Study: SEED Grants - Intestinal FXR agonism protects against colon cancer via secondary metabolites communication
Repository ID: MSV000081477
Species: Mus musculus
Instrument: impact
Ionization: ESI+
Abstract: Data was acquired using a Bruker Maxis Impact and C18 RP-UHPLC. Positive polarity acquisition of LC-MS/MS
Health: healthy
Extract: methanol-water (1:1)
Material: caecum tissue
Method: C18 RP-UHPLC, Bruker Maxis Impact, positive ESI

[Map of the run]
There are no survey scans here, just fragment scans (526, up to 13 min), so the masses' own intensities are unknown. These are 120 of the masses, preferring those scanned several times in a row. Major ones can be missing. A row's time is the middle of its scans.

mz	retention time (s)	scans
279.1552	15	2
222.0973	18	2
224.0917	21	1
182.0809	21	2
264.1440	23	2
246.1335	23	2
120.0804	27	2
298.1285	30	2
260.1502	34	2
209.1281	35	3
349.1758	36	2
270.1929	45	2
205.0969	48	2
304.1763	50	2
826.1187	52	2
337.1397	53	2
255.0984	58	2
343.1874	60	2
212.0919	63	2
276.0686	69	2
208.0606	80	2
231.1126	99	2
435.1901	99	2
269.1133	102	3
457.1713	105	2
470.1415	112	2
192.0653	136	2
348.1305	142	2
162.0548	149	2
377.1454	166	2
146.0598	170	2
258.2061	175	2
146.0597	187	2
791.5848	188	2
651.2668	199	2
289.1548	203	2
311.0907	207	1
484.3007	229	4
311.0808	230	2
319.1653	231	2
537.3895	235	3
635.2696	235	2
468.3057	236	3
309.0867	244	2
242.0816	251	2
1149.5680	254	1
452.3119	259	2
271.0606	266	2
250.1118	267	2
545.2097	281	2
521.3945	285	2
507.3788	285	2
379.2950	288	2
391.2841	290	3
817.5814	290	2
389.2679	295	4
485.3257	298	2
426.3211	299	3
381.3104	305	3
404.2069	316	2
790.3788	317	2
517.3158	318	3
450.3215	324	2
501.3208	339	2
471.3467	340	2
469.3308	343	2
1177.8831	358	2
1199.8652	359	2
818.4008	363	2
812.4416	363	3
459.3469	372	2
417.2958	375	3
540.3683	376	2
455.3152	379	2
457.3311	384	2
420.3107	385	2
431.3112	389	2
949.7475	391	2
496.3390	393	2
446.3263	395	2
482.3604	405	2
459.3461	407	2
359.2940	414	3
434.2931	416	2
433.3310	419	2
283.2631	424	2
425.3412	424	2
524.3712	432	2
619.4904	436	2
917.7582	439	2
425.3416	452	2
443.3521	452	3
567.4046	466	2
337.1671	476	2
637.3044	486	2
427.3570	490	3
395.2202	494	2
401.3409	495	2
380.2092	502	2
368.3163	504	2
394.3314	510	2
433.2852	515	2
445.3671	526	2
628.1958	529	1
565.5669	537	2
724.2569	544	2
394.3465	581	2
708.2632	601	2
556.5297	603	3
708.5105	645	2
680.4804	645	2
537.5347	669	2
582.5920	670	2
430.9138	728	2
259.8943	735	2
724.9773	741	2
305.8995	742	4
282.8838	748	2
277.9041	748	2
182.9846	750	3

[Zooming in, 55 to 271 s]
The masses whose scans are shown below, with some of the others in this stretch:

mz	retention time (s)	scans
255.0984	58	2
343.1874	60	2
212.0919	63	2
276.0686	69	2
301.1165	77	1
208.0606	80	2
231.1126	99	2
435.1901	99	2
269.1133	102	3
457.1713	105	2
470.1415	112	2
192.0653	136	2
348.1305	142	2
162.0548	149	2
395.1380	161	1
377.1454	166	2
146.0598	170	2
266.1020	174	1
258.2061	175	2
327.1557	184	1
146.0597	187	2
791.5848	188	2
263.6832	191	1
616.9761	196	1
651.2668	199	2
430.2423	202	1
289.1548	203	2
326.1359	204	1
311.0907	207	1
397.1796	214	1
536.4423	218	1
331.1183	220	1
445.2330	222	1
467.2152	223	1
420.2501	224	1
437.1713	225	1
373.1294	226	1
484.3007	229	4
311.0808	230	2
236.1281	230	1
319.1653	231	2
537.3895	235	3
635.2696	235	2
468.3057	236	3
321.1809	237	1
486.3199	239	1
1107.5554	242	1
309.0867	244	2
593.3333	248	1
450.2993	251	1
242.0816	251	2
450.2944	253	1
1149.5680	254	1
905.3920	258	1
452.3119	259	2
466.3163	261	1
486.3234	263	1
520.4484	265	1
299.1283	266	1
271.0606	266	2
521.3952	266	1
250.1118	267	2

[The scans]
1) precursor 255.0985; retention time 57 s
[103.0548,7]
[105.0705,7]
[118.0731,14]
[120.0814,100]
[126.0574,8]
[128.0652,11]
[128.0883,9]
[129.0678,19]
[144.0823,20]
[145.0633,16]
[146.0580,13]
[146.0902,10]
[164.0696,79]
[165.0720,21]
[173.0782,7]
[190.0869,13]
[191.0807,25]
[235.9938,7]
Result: Ion formula probably C11H15N2O5+. This scan alone may not settle the call. Estimated probability 0.69.
Assigned peaks:
- 103.0548 C8H7+
- 105.0705 C8H9+
- 120.0814 C8H10N+
- 164.0696 C9H10NO2+
- 191.0807 C10H11N2O2+

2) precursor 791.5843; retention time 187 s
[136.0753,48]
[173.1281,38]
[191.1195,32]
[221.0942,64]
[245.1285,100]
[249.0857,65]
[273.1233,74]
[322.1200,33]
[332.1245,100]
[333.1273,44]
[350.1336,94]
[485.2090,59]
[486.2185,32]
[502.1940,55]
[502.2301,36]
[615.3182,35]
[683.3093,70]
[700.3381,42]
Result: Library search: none. No formula scored well. Low-mass fragments fit 173.1281 C8H17N2O2+, 136.0753 C8H10NO+.

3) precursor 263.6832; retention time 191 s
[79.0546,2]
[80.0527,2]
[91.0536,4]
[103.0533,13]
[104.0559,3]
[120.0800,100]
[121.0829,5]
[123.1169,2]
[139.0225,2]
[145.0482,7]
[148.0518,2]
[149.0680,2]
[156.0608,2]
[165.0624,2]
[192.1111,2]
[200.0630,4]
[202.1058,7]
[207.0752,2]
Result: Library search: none. No formula scored well.

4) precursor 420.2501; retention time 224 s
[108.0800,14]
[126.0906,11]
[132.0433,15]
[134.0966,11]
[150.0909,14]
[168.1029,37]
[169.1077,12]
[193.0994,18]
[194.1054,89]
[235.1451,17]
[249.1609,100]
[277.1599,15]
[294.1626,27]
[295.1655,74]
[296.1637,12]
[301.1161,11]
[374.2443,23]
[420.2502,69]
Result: Ion formula probably C22H34N3O5+. Estimated probability 0.75.
Assigned peaks:
- 108.0800 C7H10N+
- 126.0906 C7H12NO+
- 132.0433 C8H6NO+
- 134.0966 C9H12N+
- 150.0909 C9H12NO+
- 194.1054 C10H14N2O2+•
- 295.1655 C15H23N2O4+
- 296.1637 C19H22NO2+
- 374.2443 C21H32N3O3+
- 420.2502 C22H34N3O5+ precursor

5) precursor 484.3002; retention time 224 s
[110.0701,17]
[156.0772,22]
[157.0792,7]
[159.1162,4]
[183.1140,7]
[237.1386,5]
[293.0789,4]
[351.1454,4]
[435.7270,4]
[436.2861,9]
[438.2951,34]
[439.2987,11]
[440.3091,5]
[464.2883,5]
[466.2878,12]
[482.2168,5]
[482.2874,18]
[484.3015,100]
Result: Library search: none. No formula scored well. Precursor loses H2O to 466.2878, CO2 to 440.3091, CH2O2 to 438.2951. Low-mass fragments fit 159.1162 C12H15+.

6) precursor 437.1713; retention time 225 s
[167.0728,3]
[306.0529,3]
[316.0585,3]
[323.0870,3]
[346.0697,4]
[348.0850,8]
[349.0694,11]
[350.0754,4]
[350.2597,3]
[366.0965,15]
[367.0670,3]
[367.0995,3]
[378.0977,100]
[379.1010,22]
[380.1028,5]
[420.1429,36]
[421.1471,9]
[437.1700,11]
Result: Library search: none. Ranked ion formulas (unconfirmed): C24H25N2O6+ 0.69. Under C24H25N2O6+: assigned ions: 420.1429 C24H22NO6+, 378.0977 C21H16NO6+, 366.0965 C20H16NO6+, 349.0694 C20H13O6+, 348.0850 C20H14NO5+. Precursor loses NH3 to 420.1429, C3H9N to 378.0977.

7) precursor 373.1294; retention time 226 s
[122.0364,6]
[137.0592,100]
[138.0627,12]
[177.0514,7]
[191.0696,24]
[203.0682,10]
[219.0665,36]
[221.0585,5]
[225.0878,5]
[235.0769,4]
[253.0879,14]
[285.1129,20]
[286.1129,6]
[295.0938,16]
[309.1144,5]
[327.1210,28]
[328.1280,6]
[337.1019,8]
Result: Ion formula probably C20H21O7+. This scan alone may not settle the call. Estimated probability 0.86.
Assigned peaks:
- 137.0592 C8H9O2+
- 191.0696 C11H11O3+
- 221.0585 C15H9O2+
- 327.1210 C19H19O5+

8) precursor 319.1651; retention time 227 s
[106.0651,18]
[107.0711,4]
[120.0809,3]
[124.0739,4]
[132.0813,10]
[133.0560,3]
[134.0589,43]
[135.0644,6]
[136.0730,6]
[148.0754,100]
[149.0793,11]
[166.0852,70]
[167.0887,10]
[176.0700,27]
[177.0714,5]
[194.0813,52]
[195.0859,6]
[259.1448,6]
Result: Likely formula C17H22N2O4 ([M+H]+, ion C17H23N2O4+). Estimated probability 0.87.
Assigned peaks:
- 106.0651 C7H8N+
- 132.0813 C9H10N+
- 134.0589 C8H8NO+
- 148.0754 C9H10NO+
- 166.0852 C9H12NO2+
- 176.0700 C10H10NO2+
- 194.0813 C10H12NO3+

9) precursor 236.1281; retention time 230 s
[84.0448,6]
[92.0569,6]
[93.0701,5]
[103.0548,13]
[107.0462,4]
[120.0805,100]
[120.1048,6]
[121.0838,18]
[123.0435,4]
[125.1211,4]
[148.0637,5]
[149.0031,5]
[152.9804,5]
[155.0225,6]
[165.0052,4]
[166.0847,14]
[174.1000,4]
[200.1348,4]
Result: Likely formula C13H17NO3 ([M+H]+, ion C13H18NO3+). This scan alone may not settle the call. Estimated probability 0.91.
Assigned peaks:
- 84.0448 C4H6NO+
- 93.0701 C7H9+
- 103.0548 C8H7+
- 120.0805 C8H10N+
Chance of each structure for C13H17NO3 [M+H]+:
- Phe-C4:0, CCCC(=O)NC(Cc1ccccc1)C(=O)O (25%)
- 2-(2-methylpropanoylamino)-3-phenylpropanoic acid, CC(C)C(=O)NC(Cc1ccccc1)C(=O)O (4%)
- something else (71%)

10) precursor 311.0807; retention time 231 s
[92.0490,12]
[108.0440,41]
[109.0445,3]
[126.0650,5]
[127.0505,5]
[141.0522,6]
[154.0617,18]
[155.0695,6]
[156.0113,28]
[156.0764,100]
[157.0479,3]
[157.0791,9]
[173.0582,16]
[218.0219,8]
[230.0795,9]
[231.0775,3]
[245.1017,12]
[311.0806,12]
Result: Likely Sulfadimethoxine, COc1cc(NS(=O)(=O)c2ccc(N)cc2)nc(OC)n1 (C12H14N4O4S, [M+H]+). Estimated probability 0.78. Likely class: Benzene and substituted derivatives.
Assigned peaks:
- 92.0490 C6H6N+ from *c1ccc(N)cc1
- 108.0440 C6H6NO+
- 126.0650 C5H8N3O+
- 127.0505 C5H7N2O2+
- 154.0617 C8H10O3+•
- 155.0695 C8H11O3+
- 156.0113 C6H6NO2S+ from *S(=O)(=O)c1ccc(N)cc1
- 156.0764 C6H10N3O2+ from *Nc1cc(OC)nc(OC)n1
- 173.0582 C9H7N3O+•
- 218.0219 C6H8N3O4S+ from *S(=O)(=O)Nc1cc(OC)nc(OC)n1
- 245.1017 C12H13N4O2+
- 311.0806 C12H15N4O4S+ precursor
Chance of each structure for C12H14N4O4S [M+H]+:
- Sulfadimethoxine, COc1cc(NS(=O)(=O)c2ccc(N)cc2)nc(OC)n1 (78%)
- sulphamoprine, COc1cc(OC)nc(NS(=O)(=O)c2ccc(N)cc2)n1 (9%)
- Sulfadoxine, COc1ncnc(NS(=O)(=O)c2ccc(N)cc2)c1OC (5%)
- something else (8%)

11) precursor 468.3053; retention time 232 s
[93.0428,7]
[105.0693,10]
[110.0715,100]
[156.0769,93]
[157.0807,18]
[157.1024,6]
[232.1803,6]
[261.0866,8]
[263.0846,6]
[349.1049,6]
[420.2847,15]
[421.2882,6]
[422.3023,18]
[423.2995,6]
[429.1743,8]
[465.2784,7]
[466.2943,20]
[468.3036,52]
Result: Ion formula probably C24H42N3O6+. This scan alone may not settle the call. Estimated probability 0.76.
Assigned peaks:
- 105.0693 C8H9+
- 110.0715 C5H8N3+
- 156.0769 C6H10N3O2+
- 232.1803 C14H22N3+
- 420.2847 C23H38N3O4+
- 468.3036 C24H42N3O6+ precursor

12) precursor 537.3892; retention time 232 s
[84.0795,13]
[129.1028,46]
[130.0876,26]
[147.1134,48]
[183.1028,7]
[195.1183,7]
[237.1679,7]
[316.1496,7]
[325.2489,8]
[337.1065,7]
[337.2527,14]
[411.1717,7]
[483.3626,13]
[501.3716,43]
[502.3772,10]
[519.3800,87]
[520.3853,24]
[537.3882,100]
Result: Composition C30H53N2O6+; not identified further. This scan alone may not settle the call.

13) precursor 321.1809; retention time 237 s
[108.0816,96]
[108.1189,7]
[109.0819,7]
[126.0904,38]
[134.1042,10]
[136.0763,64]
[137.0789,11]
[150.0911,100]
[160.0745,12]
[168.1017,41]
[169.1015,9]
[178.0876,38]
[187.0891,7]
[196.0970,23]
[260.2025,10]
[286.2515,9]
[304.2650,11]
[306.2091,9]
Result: Likely formula C17H24N2O4 ([M+H]+, ion C17H25N2O4+). This scan alone may not settle the call. Estimated probability 0.79.
Assigned peaks:
- 126.0904 C7H12NO+
- 136.0763 C8H10NO+
- 150.0911 C9H12NO+
- 160.0745 C10H10NO+
- 168.1017 C9H14NO2+
- 169.1015 C13H13+
- 196.0970 C10H14NO3+

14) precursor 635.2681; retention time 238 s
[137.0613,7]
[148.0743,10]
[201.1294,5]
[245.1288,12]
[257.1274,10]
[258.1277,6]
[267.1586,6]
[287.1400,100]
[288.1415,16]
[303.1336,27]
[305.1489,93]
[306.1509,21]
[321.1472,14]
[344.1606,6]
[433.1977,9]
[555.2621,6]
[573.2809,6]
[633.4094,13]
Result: Likely formula C33H38N4O9 ([M+H]+, ion C33H39N4O9+). Estimated probability 0.71.
Assigned peaks:
- 245.1288 C14H17N2O2+
- 257.1274 C15H17N2O2+
- 258.1277 C19H16N+
- 287.1400 C19H17N3+•
- 303.1336 C16H19N2O4+
- 305.1489 C16H21N2O4+
- 321.1472 C21H21O3+

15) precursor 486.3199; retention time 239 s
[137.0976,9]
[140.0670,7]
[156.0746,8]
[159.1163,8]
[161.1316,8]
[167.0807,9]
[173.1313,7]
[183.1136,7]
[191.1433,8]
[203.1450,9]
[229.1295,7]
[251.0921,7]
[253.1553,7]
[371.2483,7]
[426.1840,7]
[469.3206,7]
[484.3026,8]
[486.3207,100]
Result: Ion formula probably C29H44NO5+. This scan alone may not settle the call.

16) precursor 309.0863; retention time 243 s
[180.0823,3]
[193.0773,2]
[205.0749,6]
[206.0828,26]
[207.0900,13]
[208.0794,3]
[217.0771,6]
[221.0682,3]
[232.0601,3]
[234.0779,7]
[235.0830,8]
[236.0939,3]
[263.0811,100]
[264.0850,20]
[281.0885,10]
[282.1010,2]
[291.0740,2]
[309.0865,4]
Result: Likely Flazin, O=C(O)c1cc2c([nH]c3ccccc32)c(-c2ccc(CO)o2)n1 (C17H12N2O4, [M+H]+). Estimated probability 0.81.
Assigned peaks:
- 205.0749 C14H9N2+
- 206.0828 C14H10N2+•
- 263.0811 C16H11N2O2+
- 309.0865 C17H13N2O4+ precursor
Chance of each structure for C17H12N2O4 [M+H]+:
- Flazin, O=C(O)c1cc2c([nH]c3ccccc32)c(-c2ccc(CO)o2)n1 (81%)
- something else (19%)

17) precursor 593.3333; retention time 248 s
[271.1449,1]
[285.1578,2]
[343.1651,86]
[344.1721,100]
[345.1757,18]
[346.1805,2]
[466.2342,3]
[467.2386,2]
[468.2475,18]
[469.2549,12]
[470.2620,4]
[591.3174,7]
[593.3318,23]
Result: Likely formula C33H44N4O6 ([M+H]+, ion C33H45N4O6+). Estimated probability 0.73.
Assigned peaks:
- 343.1651 C19H23N2O4+
- 344.1721 C19H24N2O4+•
- 468.2475 C26H34N3O5+
- 469.2549 C26H35N3O5+•
- 470.2620 C26H36N3O5+
- 593.3318 C33H45N4O6+ precursor
Chance of each structure for C33H44N4O6 [M+H]+:
- CCC1=C(C)C(Cc2[nH]c(C=C3N=C(CC4NC(=O)C(C)C4CC)C(C)=C3CCC(=O)O)c(CCC(=O)O)c2C)NC1=O (in silico) (16%)
- something else (84%)

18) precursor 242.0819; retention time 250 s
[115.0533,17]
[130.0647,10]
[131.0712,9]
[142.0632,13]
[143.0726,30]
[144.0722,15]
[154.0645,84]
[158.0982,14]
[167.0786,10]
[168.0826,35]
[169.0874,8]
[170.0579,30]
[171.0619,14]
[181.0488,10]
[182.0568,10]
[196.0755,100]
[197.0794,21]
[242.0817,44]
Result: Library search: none. No formula scored well. Precursor loses CH2O2 to 196.0755. Low-mass fragments fit 130.0647 C9H8N+, 115.0533 C9H7+.

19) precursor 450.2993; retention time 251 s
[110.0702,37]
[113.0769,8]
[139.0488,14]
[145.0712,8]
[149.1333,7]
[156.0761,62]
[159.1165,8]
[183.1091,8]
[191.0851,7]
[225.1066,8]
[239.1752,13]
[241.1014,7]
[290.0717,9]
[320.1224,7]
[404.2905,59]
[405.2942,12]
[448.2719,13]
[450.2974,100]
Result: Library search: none. No formula scored well. Low-mass fragments fit 159.1165 C12H15+, 156.0761 C6H10N3O2+.

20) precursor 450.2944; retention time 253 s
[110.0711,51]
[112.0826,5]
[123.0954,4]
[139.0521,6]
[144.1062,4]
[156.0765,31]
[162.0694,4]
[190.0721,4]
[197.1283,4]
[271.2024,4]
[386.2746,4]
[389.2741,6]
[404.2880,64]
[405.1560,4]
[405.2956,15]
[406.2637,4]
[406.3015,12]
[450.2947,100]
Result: Ion formula probably C24H40N3O5+. This scan alone may not settle the call.

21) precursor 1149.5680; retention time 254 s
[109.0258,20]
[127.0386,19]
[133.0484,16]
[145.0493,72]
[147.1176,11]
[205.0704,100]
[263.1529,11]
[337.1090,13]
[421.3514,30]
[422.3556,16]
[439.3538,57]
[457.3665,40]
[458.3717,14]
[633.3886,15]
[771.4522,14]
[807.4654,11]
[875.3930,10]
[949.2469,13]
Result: Ion formula probably C55H89O25+. Estimated probability 0.64.
Assigned peaks:
- 127.0386 C6H7O3+
- 133.0484 C5H9O4+
- 145.0493 C6H9O4+
- 205.0704 C8H13O6+
- 421.3514 C23H49O6+
- 457.3665 C30H49O3+
- 771.4522 C40H67O14+
- 875.3930 C34H67O25+
Chance of each structure for C55H88O25 [M+H]+:
- CC(=O)OC1CC(C)(C)CC2C3=CCC4C5(C)CCC(OC6OC(C(=O)O)C(O)C(OC7OCC(O)C(O)C7OC7OC(CO)C(O)C(O)C7O)C6OC6OC(CO)C(O)C(O)C6O)C(C)(C)C5CCC4(C)C3(C)CC(O)C12CO (12%)
- CC(=O)OC1CC2(C)C(=CCC3C4(C)CCC(OC5OC(C(=O)O)C(O)C(OC6OCC(O)C(O)C6OC6OC(CO)C(O)C(O)C6O)C5OC5OC(CO)C(O)C(O)C5O)C(C)(C)C4CCC32C)C2CC(C)(C)CC(O)C12CO (10%)
- CC(=O)OC1C(O)C(C)OC(OC2C(O)C3(CO)C(O)CC4(C)C(=CCC5C6(C)CCC(OC7OC(C(=O)O)C(O)C(OC8OC(CO)C(O)C8O)C7OC7OC(CO)C(O)C(O)C7O)C(C)(C)C6CCC54C)C3CC2(C)C)C1O (8%)
- COC(=O)C1(C)CCC2(C(=O)OC3OC(CO)C(O)C(O)C3O)CCC3(C)C(=CCC4C5(C)CCC(OC6OC(CO)C(OC7OC(CO)C(O)C(O)C7O)C(OC7OC(CO)C(O)C(O)C7O)C6O)C(C)(C)C5CCC43C)C2C1 (5%)
- something else (65%)

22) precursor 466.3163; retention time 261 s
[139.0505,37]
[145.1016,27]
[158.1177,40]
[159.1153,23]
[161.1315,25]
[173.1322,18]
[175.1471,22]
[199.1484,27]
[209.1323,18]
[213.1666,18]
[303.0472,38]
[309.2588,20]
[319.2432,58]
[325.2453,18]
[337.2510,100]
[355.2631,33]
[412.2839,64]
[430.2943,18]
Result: Composition C26H44NO6+; not identified further. Estimated probability 1.00.
Assigned peaks:
- 145.1016 C11H13+
- 158.1177 C8H16NO2+
- 161.1315 C12H17+
- 173.1322 C13H17+
- 175.1471 C13H19+
- 199.1484 C15H19+
- 209.1323 C16H17+
- 337.2510 C24H33O+
- 355.2631 C24H35O2+
- 412.2839 C26H38NO3+
- 430.2943 C26H40NO4+
Chance of each structure for C26H43NO6 [M+H]+:
- glycohyocholic acid, CC(CCC(=O)NCC(=O)O)C1CCC2C3C(O)C(O)C4CC(O)CCC4(C)C3CCC12C (15%)
- glycocholic acid, CC(CCC(=O)NCC(=O)O)C1CCC2C3C(O)CC4CC(O)CCC4(C)C3CC(O)C12C (7%)
- CC(CCC(=O)NCC(=O)O)C1CCC2C3(O)CCC4CC(O)CCC4(C)C3CC(O)C12C (4%)
- something else (74%)

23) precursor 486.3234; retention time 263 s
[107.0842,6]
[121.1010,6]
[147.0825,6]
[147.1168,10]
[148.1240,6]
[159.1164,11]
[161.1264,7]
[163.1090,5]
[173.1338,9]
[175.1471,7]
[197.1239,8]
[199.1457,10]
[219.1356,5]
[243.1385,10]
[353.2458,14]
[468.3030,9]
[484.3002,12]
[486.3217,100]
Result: Ion formula probably C29H44NO5+. This scan alone may not settle the call.

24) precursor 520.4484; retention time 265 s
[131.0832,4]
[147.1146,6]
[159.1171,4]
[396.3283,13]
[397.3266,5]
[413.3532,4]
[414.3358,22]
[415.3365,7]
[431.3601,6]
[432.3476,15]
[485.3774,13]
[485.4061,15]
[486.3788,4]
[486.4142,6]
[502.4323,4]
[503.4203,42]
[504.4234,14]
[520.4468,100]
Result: Ion formula probably C31H58N3O3+. This scan alone may not settle the call.

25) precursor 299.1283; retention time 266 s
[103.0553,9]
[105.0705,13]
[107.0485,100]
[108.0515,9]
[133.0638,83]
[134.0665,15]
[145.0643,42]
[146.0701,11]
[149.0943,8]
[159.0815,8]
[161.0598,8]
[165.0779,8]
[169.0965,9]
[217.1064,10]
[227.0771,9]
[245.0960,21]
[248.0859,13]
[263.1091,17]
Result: Composition C18H19O4+; not identified further. This scan alone may not settle the call. Estimated probability 0.97.
Assigned peaks:
- 105.0705 C8H9+
- 107.0485 C7H7O+
- 133.0638 C9H9O+
- 145.0643 C10H9O+
- 161.0598 C10H9O2+
- 245.0960 C18H13O+
Chance of each structure for C18H18O4 [M+H]+:
- Enterolactone, O=C1OCC(Cc2cccc(O)c2)C1Cc1cccc(O)c1 (23%)
- 3,4-bis[(4-hydroxyphenyl)methyl]oxolan-2-one, O=C1OCC(Cc2ccc(O)cc2)C1Cc1ccc(O)cc1 (5%)
- something else (72%)

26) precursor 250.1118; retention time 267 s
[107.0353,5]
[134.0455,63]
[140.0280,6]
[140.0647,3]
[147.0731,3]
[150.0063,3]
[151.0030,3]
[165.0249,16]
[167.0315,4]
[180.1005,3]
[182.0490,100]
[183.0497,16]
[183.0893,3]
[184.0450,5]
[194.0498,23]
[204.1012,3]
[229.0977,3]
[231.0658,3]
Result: Ion formula probably C11H16N5S+. This scan alone may not settle the call. Estimated probability 0.70.
Assigned peaks:
- 107.0353 C4H3N4+
- 134.0455 C5H4N5+
- 140.0280 C5H6N3S+
- 182.0490 C6H8N5S+
- 194.0498 C7H8N5S+
Chance of each structure for C11H15N5S [M+H]+:
- N-(3-methylbut-2-enyl)-2-methylsulfanyl-7H-purin-6-amine, CSc1nc(NCC=C(C)C)c2[nH]cnc2n1 (26%)
- something else (74%)

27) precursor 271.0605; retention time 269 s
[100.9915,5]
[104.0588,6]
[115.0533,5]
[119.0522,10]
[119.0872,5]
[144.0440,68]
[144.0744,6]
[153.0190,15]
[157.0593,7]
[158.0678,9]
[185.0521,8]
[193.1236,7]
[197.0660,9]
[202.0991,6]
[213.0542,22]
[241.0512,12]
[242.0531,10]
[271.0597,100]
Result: Composition C15H11O5+; not identified further. This scan alone may not settle the call.

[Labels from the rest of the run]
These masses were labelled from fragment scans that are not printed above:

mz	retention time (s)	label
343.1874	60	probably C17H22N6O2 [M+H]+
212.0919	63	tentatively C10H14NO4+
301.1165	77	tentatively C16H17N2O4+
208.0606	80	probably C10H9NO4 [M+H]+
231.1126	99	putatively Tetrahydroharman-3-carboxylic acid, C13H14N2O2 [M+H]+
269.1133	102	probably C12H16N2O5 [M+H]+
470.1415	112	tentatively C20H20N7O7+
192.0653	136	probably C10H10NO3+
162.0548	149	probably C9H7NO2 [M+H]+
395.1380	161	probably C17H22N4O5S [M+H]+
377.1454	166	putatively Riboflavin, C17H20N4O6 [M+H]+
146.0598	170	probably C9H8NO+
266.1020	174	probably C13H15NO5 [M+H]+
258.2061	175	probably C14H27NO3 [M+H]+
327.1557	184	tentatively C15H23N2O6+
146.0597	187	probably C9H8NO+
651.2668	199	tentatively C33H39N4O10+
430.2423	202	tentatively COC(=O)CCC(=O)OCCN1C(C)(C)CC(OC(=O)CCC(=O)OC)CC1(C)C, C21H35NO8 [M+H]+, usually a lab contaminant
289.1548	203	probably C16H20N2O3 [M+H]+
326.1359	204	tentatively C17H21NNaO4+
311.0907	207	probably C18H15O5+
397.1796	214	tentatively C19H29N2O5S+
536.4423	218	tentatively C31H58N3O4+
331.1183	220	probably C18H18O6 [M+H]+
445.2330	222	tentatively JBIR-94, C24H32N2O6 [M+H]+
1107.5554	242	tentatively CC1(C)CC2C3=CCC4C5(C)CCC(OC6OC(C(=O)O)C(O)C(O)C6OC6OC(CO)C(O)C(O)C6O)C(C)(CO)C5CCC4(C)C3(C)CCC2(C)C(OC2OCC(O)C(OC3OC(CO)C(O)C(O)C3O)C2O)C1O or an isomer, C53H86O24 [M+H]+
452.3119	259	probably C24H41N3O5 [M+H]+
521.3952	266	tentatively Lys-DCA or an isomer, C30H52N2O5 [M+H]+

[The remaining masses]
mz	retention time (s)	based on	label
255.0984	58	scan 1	tentatively C11H15N2O5+
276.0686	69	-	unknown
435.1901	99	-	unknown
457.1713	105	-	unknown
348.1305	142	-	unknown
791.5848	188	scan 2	unknown
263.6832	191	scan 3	unknown
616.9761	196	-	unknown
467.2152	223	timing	probably [M+Na]+ of the molecule that gives 445.2330 (tentatively JBIR-94)
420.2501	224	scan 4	tentatively C22H34N3O5+
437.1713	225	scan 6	unknown
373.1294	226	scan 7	tentatively C20H21O7+
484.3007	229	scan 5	unknown
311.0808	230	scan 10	likely Sulfadimethoxine, C12H14N4O4S [M+H]+, often an added standard
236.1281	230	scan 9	probably C13H17NO3 [M+H]+
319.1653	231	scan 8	probably C17H22N2O4 [M+H]+
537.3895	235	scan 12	probably C30H53N2O6+
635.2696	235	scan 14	probably C33H38N4O9 [M+H]+
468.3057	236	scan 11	tentatively C24H42N3O6+
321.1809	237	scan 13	probably C17H24N2O4 [M+H]+
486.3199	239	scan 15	tentatively C29H44NO5+
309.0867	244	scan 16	likely Flazin, C17H12N2O4 [M+H]+
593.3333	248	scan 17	probably C33H44N4O6 [M+H]+
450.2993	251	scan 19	unknown
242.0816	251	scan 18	unknown
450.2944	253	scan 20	tentatively C24H40N3O5+
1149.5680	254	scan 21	tentatively C55H89O25+
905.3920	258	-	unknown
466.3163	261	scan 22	C26H44NO6+
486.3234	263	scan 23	tentatively C29H44NO5+
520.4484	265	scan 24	tentatively C31H58N3O3+
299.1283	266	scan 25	probably C18H19O4+
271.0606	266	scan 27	probably C15H11O5+
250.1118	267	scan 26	tentatively C11H16N5S+

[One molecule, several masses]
- At 222 s, 2 masses probably come from one molecule, tentatively JBIR-94 (C24H32N2O6): 445.2330 [M+H]+ and 467.2152 [M+Na]+.